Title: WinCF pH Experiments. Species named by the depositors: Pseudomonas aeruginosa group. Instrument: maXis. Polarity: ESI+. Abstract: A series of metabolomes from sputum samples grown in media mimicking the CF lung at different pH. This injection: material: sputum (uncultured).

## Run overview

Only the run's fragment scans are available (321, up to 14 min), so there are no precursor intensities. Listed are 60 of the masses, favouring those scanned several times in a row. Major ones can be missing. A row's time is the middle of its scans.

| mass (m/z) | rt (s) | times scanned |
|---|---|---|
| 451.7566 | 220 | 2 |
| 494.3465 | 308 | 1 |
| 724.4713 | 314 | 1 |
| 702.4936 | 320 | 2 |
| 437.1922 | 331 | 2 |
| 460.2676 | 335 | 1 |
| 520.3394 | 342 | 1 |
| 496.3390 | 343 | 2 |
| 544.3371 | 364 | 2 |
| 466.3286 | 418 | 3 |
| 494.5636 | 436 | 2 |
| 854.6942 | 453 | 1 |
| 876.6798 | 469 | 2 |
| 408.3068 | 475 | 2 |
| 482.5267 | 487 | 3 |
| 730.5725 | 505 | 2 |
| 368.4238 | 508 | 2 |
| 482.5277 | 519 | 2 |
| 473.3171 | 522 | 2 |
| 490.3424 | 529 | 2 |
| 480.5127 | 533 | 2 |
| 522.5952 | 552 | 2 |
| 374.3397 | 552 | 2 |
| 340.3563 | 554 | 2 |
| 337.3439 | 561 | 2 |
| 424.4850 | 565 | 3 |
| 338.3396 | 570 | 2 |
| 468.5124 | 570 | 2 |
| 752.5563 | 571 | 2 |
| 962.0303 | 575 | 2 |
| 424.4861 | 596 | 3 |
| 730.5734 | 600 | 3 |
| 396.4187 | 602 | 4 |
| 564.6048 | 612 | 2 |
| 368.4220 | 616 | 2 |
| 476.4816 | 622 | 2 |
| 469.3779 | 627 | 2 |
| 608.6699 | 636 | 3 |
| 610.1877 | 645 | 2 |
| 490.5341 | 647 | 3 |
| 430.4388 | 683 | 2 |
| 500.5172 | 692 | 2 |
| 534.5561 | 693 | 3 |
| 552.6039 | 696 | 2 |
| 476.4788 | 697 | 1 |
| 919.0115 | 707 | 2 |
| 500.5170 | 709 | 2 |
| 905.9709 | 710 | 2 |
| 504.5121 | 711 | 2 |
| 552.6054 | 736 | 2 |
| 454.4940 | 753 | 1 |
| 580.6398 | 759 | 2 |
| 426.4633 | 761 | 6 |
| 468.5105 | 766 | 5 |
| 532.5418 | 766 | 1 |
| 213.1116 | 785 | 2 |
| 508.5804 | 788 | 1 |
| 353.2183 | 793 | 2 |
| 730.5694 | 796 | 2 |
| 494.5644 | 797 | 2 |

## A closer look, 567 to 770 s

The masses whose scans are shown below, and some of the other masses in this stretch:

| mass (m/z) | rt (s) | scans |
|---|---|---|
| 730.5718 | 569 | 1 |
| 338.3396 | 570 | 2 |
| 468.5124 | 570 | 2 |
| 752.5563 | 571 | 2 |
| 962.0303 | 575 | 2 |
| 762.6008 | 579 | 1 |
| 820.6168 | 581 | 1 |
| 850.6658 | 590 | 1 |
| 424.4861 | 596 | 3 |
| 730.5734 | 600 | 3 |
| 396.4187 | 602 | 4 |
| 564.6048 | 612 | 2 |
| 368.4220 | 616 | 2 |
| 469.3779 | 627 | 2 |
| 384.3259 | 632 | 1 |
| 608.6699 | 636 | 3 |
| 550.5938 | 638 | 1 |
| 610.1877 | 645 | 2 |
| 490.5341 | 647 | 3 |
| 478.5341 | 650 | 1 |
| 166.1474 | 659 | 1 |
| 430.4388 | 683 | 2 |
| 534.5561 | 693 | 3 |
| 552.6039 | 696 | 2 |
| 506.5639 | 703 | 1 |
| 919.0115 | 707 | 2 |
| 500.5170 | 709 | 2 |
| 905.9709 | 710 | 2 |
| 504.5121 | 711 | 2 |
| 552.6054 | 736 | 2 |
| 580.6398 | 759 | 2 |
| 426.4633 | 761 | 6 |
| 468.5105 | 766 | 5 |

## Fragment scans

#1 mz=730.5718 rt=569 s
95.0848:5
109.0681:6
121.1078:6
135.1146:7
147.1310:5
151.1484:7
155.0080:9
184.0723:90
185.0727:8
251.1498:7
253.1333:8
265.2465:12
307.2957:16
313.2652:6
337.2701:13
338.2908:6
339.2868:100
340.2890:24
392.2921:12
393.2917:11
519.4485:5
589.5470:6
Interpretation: Composition C41H81NO7P+; not identified further.
Fragment ions: 95.0848 C7H11+ | 151.1484 C11H19+ | 184.0723 C5H15NO4P+ | 339.2868 C21H39O3+

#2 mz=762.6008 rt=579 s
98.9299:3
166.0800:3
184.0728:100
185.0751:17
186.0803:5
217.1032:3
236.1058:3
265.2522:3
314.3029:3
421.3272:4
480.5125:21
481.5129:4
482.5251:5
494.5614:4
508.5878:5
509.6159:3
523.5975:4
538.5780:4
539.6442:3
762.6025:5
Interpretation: Likely formula C42H84NO8P ([M+H]+, ion C42H85NO8P+).
Fragment ions: 184.0728 C5H15NO4P+ | 480.5125 C32H66NO+ | 762.6025 C42H85NO8P+ precursor

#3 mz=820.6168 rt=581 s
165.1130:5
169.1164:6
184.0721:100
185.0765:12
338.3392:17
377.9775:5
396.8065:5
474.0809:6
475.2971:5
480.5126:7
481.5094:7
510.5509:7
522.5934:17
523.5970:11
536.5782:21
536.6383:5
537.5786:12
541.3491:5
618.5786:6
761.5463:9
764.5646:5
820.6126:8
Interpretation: Tentatively the lipid PC O-40:6 (C48H86NO7P, [M+H]+).
Fragment ions: 165.1130 C7H17O4+ | 184.0721 C5H15NO4P+ | 338.3392 C22H44NO+ | 475.2971 C28H44O4P+ | 480.5126 C32H66NO+ | 522.5934 C36H76N+ | 536.5782 C36H74NO+ | 618.5786 C40H76NO3+ | 761.5463 C45H78O7P+ | 820.6126 C48H87NO7P+ precursor

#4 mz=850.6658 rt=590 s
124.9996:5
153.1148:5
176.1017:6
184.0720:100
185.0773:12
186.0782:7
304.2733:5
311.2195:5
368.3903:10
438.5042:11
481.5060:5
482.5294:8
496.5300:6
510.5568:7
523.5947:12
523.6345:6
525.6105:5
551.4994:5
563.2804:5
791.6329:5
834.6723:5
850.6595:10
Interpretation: ether phosphatidylcholine; PC O-42:5; C50H92NO7P; [M+H]+. Sum composition; the individual chains are not resolved.
Fragment ions: 124.9996 C2H6O4P+ | 184.0720 C5H15NO4P+ | 311.2195 C18H31O4+ | 368.3903 C24H50NO+ | 438.5042 C30H64N+ | 482.5294 C32H68NO+ | 551.4994 C35H67O4+ | 791.6329 C48H88O6P+ | 850.6595 C50H93NO7P+ precursor

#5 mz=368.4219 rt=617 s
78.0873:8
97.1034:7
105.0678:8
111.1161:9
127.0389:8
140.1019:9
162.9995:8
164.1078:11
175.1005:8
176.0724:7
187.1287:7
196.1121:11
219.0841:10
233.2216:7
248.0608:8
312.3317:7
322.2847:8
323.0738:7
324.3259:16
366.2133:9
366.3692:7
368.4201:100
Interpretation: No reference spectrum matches. No confident formula. By mass alone: 164.1078 C10H14NO+, 111.1161 C8H15+.

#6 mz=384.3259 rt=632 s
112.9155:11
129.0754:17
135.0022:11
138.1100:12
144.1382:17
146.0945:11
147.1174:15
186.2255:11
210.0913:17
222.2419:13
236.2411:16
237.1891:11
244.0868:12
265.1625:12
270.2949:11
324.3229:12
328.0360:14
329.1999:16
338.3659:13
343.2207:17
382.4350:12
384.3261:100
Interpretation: Tentative composition C26H42NO+. Some main peaks are unassigned, so the spectrum may be mixed.

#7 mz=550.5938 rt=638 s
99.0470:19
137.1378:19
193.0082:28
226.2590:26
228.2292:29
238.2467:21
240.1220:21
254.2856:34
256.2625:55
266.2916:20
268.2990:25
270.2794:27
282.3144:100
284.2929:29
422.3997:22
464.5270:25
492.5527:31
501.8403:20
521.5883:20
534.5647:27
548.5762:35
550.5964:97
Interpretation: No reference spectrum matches. Tentative formulas, best first: C37H76NO+, score 0.63. The first would be C37H75NO as [M+H]+. Assuming C37H76NO+: fragments: 492.5527 C34H70N+, 284.2929 C18H38NO+, 282.3144 C19H40N+, 270.2794 C17H36NO+, 268.2990 C18H38N+, 256.2625 C16H34NO+, 254.2856 C17H36N+.

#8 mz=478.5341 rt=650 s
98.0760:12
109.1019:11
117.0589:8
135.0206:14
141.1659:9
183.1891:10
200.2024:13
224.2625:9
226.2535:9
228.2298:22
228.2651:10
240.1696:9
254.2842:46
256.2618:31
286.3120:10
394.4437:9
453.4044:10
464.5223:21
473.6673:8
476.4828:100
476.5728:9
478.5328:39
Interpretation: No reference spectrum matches. No confident formula. By mass alone: 109.1019 C8H13+.

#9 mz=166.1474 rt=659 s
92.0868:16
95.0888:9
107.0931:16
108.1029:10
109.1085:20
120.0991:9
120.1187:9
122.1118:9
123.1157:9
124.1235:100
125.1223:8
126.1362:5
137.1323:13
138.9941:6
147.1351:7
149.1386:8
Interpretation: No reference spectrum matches. No confident formula. By mass alone: 137.1323 C10H17+.

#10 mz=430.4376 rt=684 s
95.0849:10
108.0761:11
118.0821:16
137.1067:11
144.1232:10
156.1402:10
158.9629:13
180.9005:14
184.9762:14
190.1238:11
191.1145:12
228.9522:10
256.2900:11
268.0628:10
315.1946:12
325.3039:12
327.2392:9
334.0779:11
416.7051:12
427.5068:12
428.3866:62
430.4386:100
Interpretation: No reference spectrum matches. No confident formula. By mass alone: 144.1232 C5H14N5+, 137.1067 C8H13N2+, 95.0849 C7H11+.

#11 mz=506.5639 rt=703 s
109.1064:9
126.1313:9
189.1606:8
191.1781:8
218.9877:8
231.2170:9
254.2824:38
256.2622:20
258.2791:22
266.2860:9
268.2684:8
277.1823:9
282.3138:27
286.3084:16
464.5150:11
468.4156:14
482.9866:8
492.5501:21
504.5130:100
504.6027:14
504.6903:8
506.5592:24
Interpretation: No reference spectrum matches. No confident formula. Mass differences fit C3H6 to 464.5150.

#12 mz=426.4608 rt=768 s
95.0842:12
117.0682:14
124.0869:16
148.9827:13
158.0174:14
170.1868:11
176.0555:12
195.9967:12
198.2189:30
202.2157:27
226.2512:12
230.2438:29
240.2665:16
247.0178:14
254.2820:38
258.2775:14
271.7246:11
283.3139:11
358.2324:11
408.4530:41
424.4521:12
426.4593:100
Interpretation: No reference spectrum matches. No confident formula.

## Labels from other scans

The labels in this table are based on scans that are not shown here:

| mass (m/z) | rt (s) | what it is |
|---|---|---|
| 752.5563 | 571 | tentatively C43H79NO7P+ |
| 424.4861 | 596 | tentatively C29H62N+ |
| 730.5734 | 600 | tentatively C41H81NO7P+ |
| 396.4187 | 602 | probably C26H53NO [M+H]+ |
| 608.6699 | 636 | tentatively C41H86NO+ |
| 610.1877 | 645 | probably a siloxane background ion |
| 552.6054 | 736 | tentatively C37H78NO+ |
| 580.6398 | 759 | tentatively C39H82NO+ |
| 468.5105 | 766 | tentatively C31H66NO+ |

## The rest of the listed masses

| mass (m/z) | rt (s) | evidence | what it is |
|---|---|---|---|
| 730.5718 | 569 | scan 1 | C41H81NO7P+ |
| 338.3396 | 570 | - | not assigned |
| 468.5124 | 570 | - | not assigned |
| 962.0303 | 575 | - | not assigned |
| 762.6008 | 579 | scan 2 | probably C42H84NO8P [M+H]+ |
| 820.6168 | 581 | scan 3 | tentatively PC O-40:6, C48H86NO7P [M+H]+ |
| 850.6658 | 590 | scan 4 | PC O-42:5, C50H92NO7P [M+H]+ |
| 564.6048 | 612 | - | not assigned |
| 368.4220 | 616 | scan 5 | not assigned |
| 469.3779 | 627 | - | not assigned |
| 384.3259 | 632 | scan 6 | tentatively C26H42NO+ (the spectrum may be mixed) |
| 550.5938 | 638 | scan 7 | not assigned |
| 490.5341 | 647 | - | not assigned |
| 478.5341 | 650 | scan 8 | not assigned |
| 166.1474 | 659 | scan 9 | not assigned |
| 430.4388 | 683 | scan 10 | not assigned |
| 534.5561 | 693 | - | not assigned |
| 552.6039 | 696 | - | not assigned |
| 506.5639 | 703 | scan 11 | not assigned |
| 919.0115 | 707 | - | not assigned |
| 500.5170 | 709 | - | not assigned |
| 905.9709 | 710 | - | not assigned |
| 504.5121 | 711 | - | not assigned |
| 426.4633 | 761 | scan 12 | not assigned |